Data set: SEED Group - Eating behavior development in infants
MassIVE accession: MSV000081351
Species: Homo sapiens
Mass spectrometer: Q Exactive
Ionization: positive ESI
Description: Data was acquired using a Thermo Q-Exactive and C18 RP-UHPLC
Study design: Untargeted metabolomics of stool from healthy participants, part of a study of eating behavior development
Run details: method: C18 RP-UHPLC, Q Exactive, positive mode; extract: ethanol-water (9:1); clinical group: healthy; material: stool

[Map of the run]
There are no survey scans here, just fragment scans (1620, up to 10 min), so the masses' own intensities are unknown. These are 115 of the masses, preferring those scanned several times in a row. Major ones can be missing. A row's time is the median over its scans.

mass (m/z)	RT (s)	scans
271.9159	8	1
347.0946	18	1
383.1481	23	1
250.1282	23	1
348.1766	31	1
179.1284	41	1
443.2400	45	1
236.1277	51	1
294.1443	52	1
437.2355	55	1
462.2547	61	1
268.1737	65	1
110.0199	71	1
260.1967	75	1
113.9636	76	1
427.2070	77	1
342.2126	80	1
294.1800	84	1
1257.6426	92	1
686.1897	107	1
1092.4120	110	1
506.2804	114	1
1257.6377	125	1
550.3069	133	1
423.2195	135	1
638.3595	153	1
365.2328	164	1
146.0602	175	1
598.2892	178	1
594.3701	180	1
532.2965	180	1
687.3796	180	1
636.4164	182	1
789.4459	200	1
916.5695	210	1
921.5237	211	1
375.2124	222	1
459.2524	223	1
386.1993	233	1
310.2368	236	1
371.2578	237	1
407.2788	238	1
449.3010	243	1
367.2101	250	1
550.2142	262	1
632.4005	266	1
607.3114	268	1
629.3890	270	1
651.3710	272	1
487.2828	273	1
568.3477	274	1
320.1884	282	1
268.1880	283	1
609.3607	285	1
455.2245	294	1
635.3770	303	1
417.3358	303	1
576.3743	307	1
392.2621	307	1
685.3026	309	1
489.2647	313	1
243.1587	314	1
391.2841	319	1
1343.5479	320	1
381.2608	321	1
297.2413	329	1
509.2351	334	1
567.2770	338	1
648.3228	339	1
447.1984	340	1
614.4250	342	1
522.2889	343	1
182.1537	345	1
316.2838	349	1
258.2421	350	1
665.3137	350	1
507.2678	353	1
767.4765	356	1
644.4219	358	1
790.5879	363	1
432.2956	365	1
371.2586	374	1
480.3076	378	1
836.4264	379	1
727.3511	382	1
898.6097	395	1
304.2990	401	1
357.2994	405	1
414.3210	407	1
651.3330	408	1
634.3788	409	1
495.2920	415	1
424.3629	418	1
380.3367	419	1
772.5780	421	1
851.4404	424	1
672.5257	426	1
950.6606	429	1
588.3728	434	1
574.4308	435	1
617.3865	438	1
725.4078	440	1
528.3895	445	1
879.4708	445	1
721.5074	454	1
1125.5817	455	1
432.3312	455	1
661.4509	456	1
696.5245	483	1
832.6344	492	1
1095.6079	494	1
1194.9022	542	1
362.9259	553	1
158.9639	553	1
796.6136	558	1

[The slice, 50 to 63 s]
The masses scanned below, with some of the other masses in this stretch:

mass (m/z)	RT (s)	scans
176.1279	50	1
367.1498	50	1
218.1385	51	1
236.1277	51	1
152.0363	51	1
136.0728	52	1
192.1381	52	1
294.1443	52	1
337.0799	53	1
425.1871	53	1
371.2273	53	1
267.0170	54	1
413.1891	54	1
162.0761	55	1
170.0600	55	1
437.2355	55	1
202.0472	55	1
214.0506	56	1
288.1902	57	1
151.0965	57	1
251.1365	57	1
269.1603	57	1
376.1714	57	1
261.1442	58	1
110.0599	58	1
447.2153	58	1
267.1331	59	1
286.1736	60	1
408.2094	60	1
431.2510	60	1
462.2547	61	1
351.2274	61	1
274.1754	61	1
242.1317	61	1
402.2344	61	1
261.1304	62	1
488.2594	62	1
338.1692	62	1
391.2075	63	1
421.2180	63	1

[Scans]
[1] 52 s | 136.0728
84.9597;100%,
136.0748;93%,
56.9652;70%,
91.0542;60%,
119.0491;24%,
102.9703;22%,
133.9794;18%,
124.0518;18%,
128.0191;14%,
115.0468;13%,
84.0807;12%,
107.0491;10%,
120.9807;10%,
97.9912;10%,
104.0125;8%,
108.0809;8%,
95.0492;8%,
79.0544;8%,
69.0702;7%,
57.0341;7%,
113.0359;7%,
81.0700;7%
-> Fragments with one fitting formula: 84.0807 C5H10N+, 81.0700 C6H9+, 69.0702 C5H9+, 57.0341 C3H5O+.

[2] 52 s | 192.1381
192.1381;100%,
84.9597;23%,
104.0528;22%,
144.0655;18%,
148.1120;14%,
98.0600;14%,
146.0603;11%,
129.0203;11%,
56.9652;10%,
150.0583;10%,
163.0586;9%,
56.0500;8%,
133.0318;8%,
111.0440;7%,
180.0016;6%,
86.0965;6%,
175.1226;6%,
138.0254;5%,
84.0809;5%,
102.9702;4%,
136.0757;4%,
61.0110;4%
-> Tentative composition C12H18NO+. This scan alone may not settle the call.

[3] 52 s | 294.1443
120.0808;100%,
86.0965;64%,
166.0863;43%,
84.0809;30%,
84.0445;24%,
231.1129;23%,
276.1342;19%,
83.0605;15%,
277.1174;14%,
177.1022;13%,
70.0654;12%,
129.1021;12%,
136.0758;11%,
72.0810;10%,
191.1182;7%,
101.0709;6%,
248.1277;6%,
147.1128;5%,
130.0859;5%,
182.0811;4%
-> Tentatively Gln-Phe, NC(=O)CCC(N)C(=O)NC(Cc1ccccc1)C(=O)O or a related isomer (C14H19N3O4, [M+H]+). Confidence 0.52. Class: Carboxylic acids and derivatives.
Structure candidates for C14H19N3O4 [M+H]+, most likely first: 0.42 Gln-Phe, NC(=O)CCC(N)C(=O)NC(Cc1ccccc1)C(=O)O; 0.03 Phe-Gln, NC(=O)CCC(NC(=O)C(N)Cc1ccccc1)C(=O)O; 0.55 something else
Peak assignments: m/z 70.0654 C4H8N+; m/z 72.0810 C4H10N+; m/z 83.0605 C4H7N2+; m/z 84.0445 C4H6NO+; m/z 84.0809 C5H10N+; m/z 86.0965 C5H12N+; m/z 101.0709 C4H9N2O+; m/z 120.0808 C8H10N+; m/z 129.1021 C6H13N2O+; m/z 130.0859 C6H12NO2+; m/z 136.0758 C8H10NO+; m/z 147.1128 C6H15N2O2+; m/z 166.0863 C9H12NO2+; m/z 177.1022 C10H13N2O+; m/z 182.0811 C9H12NO3+; m/z 191.1182 C11H15N2O+; m/z 231.1129 C13H15N2O2+; m/z 276.1342 C14H18N3O3+; m/z 277.1174 C14H17N2O4+

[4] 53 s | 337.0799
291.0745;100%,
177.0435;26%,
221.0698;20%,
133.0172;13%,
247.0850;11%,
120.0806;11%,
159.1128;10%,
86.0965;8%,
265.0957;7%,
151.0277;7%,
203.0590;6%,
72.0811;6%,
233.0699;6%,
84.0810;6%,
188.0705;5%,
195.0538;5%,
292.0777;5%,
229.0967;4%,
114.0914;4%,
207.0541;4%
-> Reads as metal adduct ion. Confidence 0.57.

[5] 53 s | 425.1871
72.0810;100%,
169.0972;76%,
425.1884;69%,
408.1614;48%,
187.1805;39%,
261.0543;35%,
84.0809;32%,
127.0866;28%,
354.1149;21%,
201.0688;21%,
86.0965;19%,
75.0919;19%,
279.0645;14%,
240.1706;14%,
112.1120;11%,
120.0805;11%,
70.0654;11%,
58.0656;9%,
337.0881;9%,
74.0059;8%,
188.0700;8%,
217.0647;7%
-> Mass differences fit NH3 to 408.1614. Fragments with one fitting formula: 120.0805 C8H10N+, 112.1120 C7H14N+, 86.0965 C5H12N+, 84.0809 C5H10N+, 75.0919 C3H11N2+, 72.0810 C4H10N+, 70.0654 C4H8N+, 58.0656 C3H8N+. Ranked ion formulas (unconfirmed): C24H29N2O3S+, score 0.21.

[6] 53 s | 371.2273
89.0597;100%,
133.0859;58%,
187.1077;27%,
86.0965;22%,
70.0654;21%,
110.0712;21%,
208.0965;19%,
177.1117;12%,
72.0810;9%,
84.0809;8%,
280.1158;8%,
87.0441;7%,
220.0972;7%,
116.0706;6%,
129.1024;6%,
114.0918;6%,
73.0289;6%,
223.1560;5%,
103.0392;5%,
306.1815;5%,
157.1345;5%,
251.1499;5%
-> Fragments with one fitting formula: 157.1345 C8H17N2O+, 129.1024 C6H13N2O+, 116.0706 C5H10NO2+, 114.0918 C6H12NO+, 103.0392 C4H7O3+, 89.0597 C4H9O2+, 87.0441 C4H7O2+, 86.0965 C5H12N+, 84.0809 C5H10N+, 73.0289 C3H5O2+, 72.0810 C4H10N+, 70.0654 C4H8N+. Ranked ion formulas (unconfirmed): C17H31N4O5+, score 0.08.

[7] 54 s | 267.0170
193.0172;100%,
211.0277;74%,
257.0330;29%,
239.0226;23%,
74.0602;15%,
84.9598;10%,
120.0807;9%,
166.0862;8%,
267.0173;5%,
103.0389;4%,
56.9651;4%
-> Reads as metal adduct ion. Confidence 0.89.

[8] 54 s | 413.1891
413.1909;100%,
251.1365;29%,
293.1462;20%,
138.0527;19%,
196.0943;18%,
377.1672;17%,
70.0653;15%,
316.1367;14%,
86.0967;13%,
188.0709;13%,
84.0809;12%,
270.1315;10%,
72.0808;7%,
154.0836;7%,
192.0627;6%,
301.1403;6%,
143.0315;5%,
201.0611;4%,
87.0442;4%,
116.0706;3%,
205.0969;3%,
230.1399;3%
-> Tentative composition C17H30N2NaO8+. Confidence 0.56.
Peak assignments: m/z 70.0653 C4H8N+; m/z 72.0808 C4H10N+; m/z 84.0809 C5H10N+; m/z 86.0967 C5H12N+; m/z 87.0442 C4H7O2+; m/z 116.0706 C5H10NO2+; m/z 138.0527 C5H9NNaO2+; m/z 143.0315 C4H8NaO4+; m/z 154.0836 C6H13NNaO2+; m/z 188.0709 C11H10NO2+; m/z 192.0627 C8H11NNaO3+; m/z 196.0943 C8H15NNaO3+; m/z 201.0611 C5H13O8+; m/z 205.0969 C11H13N2O2+; m/z 230.1399 C11H20NO4+; m/z 251.1365 C11H20N2NaO3+; m/z 270.1315 C11H21NNaO5+; m/z 293.1462 C13H22N2NaO4+; m/z 316.1367 C12H23NNaO7+; m/z 413.1909 C17H30N2NaO8+ precursor

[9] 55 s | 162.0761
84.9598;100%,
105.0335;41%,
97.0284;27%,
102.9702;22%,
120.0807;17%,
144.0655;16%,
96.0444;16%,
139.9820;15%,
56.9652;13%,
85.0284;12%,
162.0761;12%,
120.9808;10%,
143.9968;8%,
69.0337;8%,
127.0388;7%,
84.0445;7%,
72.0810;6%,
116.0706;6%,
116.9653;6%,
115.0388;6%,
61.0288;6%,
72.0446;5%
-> Likely formula C6H11NO4 ([M+H]+, ion C6H12NO4+). Some main peaks are unassigned, so the spectrum may be mixed.

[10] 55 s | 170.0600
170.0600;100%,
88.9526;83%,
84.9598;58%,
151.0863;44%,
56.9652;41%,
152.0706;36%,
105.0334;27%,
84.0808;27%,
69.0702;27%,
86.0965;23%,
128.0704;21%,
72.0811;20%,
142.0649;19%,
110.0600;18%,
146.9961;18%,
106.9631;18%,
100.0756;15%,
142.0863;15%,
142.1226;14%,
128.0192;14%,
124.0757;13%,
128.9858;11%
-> Tentative composition C11H8NO+. This scan alone may not settle the call. Some main peaks are unassigned, so the spectrum may be mixed.

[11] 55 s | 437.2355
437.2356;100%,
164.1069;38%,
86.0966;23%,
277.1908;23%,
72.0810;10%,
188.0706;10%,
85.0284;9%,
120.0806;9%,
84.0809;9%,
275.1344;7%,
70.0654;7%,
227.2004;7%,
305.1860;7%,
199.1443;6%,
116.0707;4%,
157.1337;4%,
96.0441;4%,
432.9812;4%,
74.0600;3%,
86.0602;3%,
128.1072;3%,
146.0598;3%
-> Tentative composition C17H29N10O4+. The call may need more than this one scan. Confidence 0.52.
Peak assignments: m/z 70.0654 C4H8N+; m/z 72.0810 C4H10N+; m/z 74.0600 C3H8NO+; m/z 84.0809 C5H10N+; m/z 85.0284 C4H5O2+; m/z 86.0602 C4H8NO+; m/z 86.0966 C5H12N+; m/z 96.0441 C5H6NO+; m/z 116.0707 C5H10NO2+; m/z 120.0806 C8H10N+; m/z 128.1072 C7H14NO+; m/z 146.0598 C9H8NO+; m/z 157.1337 C8H17N2O+; m/z 164.1069 C10H14NO+; m/z 199.1443 C10H19N2O2+; m/z 275.1344 C8H17N7O4+•; m/z 437.2356 C17H29N10O4+ precursor

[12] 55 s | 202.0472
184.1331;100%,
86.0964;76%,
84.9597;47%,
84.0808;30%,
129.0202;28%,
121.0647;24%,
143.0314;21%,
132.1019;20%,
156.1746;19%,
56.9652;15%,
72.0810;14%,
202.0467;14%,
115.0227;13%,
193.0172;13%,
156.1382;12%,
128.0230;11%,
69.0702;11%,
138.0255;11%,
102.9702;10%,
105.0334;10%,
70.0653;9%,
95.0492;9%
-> Tentative composition C9H9NNaO3+. Some main peaks are unassigned, so the spectrum may be mixed.

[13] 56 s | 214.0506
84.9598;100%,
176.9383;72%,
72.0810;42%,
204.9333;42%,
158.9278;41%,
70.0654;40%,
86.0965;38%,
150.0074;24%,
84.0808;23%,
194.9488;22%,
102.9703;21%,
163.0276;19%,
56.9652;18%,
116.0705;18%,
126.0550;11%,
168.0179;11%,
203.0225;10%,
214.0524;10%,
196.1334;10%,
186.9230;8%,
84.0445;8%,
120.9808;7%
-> [M+Na]+ of C7H13NO3S, probably N-acetyl-dl-methionine, CSCCC(NC(C)=O)C(=O)O. Confidence 0.85. Class: Carboxylic acids and derivatives. This ion alone may not settle the call.
Peak assignments: m/z 70.0654 C4H8N+; m/z 72.0810 C4H10N+; m/z 84.0445 C4H6NO+; m/z 84.0808 C5H10N+; m/z 86.0965 C5H12N+; m/z 116.0705 C5H10NO2+; m/z 126.0550 C6H8NO2+; m/z 214.0524 C7H13NNaO3S+ precursor

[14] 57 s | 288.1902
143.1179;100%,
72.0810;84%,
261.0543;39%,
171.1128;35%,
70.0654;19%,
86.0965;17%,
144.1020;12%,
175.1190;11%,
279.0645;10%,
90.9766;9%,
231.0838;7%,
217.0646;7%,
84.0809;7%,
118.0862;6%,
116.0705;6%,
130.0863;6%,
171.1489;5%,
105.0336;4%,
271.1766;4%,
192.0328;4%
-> Tentative composition C13H26N3O4+. This scan alone may not settle the call. Confidence 0.80.
Structure candidates for C13H25N3O4 [M+H]+, most likely first: 0.10 Gly-Val-Ile, CCC(C)C(NC(=O)C(NC(=O)CN)C(C)C)C(=O)O; 0.05 Gly-Val-Leu, CC(C)CC(NC(=O)C(NC(=O)CN)C(C)C)C(=O)O; 0.05 Gly-Ile-Val, CCC(C)C(NC(=O)CN)C(=O)NC(C(=O)O)C(C)C; 0.80 something else
Peak assignments: m/z 70.0654 C4H8N+; m/z 72.0810 C4H10N+; m/z 84.0809 C5H10N+; m/z 86.0965 C5H12N+; m/z 105.0336 C7H5O+; m/z 116.0705 C5H10NO2+; m/z 118.0862 C5H12NO2+; m/z 130.0863 C6H12NO2+; m/z 143.1179 C7H15N2O+; m/z 144.1020 C7H14NO2+; m/z 171.1128 C8H15N2O2+; m/z 171.1489 C9H19N2O+

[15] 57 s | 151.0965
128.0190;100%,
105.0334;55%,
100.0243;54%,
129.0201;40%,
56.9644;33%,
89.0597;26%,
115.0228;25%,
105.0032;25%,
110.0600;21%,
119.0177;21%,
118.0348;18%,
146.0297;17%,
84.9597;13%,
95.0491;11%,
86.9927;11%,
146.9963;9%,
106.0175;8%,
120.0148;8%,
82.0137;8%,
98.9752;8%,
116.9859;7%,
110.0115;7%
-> Tentative composition C6H15O4+. This scan alone may not settle the call. Some main peaks are unassigned, so the spectrum may be mixed.

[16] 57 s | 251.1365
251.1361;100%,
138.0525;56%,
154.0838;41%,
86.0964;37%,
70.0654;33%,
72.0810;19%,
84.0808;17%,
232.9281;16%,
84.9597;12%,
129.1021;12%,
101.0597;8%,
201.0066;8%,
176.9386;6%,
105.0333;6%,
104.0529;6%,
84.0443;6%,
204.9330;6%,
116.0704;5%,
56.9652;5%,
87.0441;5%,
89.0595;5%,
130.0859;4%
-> Tentative composition C11H20N2NaO3+. Confidence 0.72. Class: Carboxylic acids and derivatives.
Peak assignments: m/z 70.0654 C4H8N+; m/z 72.0810 C4H10N+; m/z 84.0443 C4H6NO+; m/z 84.0808 C5H10N+; m/z 86.0964 C5H12N+; m/z 87.0441 C4H7O2+; m/z 101.0597 C5H9O2+; m/z 105.0333 C7H5O+; m/z 116.0704 C5H10NO2+; m/z 129.1021 C6H13N2O+; m/z 130.0859 C6H12NO2+; m/z 138.0525 C5H9NNaO2+; m/z 154.0838 C6H13NNaO2+; m/z 251.1361 C11H20N2NaO3+ precursor

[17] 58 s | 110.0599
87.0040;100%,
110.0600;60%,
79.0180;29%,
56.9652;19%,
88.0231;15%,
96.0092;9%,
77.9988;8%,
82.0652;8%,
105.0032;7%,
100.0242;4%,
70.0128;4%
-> Tentative composition C6H8NO+. This scan alone may not settle the call. Some main peaks are unassigned, so the spectrum may be mixed.

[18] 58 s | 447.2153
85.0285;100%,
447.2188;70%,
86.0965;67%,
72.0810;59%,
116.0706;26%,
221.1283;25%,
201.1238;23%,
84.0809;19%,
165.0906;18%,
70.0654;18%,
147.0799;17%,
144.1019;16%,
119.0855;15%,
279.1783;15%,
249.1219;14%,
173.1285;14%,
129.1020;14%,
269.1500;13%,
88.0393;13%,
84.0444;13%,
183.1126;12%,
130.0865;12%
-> Fragments with one fitting formula: 130.0865 C6H12NO2+, 119.0855 C9H11+, 116.0706 C5H10NO2+, 88.0393 C3H6NO2+, 86.0965 C5H12N+, 85.0285 C4H5O2+, 84.0809 C5H10N+, 84.0444 C4H6NO+, 72.0810 C4H10N+, 70.0654 C4H8N+. Ranked ion formulas (unconfirmed): C20H35N2O7S+, score 0.17.

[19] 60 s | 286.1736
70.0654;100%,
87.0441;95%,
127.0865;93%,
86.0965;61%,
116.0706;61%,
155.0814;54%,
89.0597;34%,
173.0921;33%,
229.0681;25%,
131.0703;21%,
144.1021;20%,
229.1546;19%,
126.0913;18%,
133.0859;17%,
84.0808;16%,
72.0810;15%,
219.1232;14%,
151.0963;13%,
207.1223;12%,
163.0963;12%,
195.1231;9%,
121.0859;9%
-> Likely formula C13H23N3O4 ([M+H]+, ion C13H24N3O4+). Confidence 0.75.
Peak assignments: m/z 70.0654 C4H8N+; m/z 72.0810 C4H10N+; m/z 84.0808 C5H10N+; m/z 86.0965 C5H12N+; m/z 87.0441 C4H7O2+; m/z 89.0597 C4H9O2+; m/z 116.0706 C5H10NO2+; m/z 126.0913 C7H12NO+; m/z 127.0865 C6H11N2O+; m/z 131.0703 C6H11O3+; m/z 144.1021 C7H14NO2+; m/z 151.0963 C6H15O4+; m/z 155.0814 C7H11N2O2+; m/z 163.0963 C7H15O4+; m/z 173.0921 C7H13N2O3+; m/z 229.1546 C11H21N2O3+

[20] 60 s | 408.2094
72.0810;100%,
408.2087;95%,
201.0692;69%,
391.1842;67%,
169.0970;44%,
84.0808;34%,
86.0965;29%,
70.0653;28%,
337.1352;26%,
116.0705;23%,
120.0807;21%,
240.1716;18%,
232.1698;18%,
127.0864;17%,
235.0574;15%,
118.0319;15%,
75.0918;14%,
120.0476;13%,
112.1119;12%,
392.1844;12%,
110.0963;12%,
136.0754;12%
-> Mass differences fit NH3 to 391.1842. Fragments with one fitting formula: 120.0807 C8H10N+, 116.0705 C5H10NO2+, 112.1119 C7H14N+, 110.0963 C7H12N+, 86.0965 C5H12N+, 84.0808 C5H10N+, 75.0918 C3H11N2+, 72.0810 C4H10N+, 70.0653 C4H8N+. Ranked ion formulas (unconfirmed): C18H31N3NaO6+, score 0.28.

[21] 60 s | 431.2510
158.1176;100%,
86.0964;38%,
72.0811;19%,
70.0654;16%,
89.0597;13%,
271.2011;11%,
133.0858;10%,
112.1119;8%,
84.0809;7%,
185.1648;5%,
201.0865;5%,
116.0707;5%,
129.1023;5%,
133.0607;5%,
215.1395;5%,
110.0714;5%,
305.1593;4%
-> Tentative composition C19H35N4O7+. This scan alone may not settle the call. Confidence 0.64.
Peak assignments: m/z 70.0654 C4H8N+; m/z 72.0811 C4H10N+; m/z 84.0809 C5H10N+; m/z 86.0964 C5H12N+; m/z 89.0597 C4H9O2+; m/z 110.0714 C5H8N3+; m/z 112.1119 C7H14N+; m/z 116.0707 C5H10NO2+; m/z 129.1023 C6H13N2O+; m/z 133.0607 C4H9N2O3+; m/z 158.1176 C8H16NO2+; m/z 185.1648 C10H21N2O+; m/z 201.0865 C8H13N2O4+; m/z 215.1395 C10H19N2O3+; m/z 271.2011 C14H27N2O3+; m/z 305.1593 C14H25O7+

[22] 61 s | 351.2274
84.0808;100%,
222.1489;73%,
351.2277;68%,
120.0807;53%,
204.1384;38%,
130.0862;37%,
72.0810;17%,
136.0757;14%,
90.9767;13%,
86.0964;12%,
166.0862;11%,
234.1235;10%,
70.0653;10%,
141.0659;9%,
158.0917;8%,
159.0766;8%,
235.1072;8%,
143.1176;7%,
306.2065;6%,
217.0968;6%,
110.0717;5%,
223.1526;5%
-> Ranked ion formulas (unconfirmed): C19H31N2O4+, score 0.54. If right, neutral C19H30N2O4, [M+H]+. Under C19H31N2O4+: assigned product ions: 306.2065 C18H28NO3+, 235.1072 C12H15N2O3+, 222.1489 C13H20NO2+, 204.1384 C13H18NO+, 166.0862 C9H12NO2+, 159.0766 C6H11N2O3+, 143.1176 C7H15N2O+, 141.0659 C6H9N2O2+, 136.0757 C8H10NO+, 130.0862 C6H12NO2+, 120.0807 C8H10N+, 86.0964 C5H12N+, 84.0808 C5H10N+, 72.0810 C4H10N+, 70.0653 C4H8N+.

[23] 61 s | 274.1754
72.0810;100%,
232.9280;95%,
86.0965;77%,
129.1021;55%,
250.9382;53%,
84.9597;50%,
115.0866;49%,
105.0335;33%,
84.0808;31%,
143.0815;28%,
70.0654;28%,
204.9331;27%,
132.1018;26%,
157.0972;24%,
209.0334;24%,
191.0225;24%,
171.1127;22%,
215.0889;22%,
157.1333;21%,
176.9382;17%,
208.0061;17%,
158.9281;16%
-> Tentative composition C12H24N3O4+. This ion alone may not settle the call. Confidence 0.79.
Peak assignments: m/z 70.0654 C4H8N+; m/z 72.0810 C4H10N+; m/z 84.0808 C5H10N+; m/z 86.0965 C5H12N+; m/z 105.0335 C7H5O+; m/z 115.0866 C5H11N2O+; m/z 129.1021 C6H13N2O+; m/z 132.1018 C6H14NO2+; m/z 143.0815 C6H11N2O2+; m/z 157.0972 C7H13N2O2+; m/z 157.1333 C8H17N2O+; m/z 171.1127 C8H15N2O2+

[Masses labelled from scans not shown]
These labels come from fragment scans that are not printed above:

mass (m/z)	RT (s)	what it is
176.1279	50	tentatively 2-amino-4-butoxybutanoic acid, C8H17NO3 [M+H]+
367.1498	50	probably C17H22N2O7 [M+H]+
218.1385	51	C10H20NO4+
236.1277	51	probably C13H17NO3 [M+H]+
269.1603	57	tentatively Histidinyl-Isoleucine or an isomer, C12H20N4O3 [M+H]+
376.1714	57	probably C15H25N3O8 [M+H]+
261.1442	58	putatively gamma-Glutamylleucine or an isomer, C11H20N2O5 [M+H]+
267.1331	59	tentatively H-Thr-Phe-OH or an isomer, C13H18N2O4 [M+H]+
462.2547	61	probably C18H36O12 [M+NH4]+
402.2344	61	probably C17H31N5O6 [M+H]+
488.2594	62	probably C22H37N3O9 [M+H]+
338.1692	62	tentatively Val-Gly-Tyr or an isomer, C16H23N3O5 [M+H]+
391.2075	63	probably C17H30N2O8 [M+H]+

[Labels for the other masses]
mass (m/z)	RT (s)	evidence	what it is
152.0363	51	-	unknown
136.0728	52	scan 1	unknown
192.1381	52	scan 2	tentatively C12H18NO+
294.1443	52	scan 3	tentatively Gln-Phe or an isomer, C14H19N3O4 [M+H]+
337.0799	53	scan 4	probably a metal adduct ion
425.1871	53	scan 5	unknown
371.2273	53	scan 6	unknown
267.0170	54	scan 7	probably a metal adduct ion
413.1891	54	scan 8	tentatively C17H30N2NaO8+
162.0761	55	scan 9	probably C6H11NO4 [M+H]+ (the spectrum may be mixed)
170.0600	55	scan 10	tentatively C11H8NO+ (the spectrum may be mixed)
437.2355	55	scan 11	tentatively C17H29N10O4+
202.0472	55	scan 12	tentatively C9H9NNaO3+ (the spectrum may be mixed)
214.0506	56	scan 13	likely N-acetyl-dl-methionine, C7H13NO3S [M+Na]+
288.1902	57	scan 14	tentatively C13H26N3O4+
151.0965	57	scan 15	tentatively C6H15O4+ (the spectrum may be mixed)
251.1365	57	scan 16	tentatively C11H20N2NaO3+
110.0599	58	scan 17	tentatively C6H8NO+ (the spectrum may be mixed)
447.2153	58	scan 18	unknown
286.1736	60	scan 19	probably C13H23N3O4 [M+H]+
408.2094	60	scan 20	unknown
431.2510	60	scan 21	tentatively C19H35N4O7+
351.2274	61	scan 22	unknown
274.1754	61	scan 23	tentatively C12H24N3O4+
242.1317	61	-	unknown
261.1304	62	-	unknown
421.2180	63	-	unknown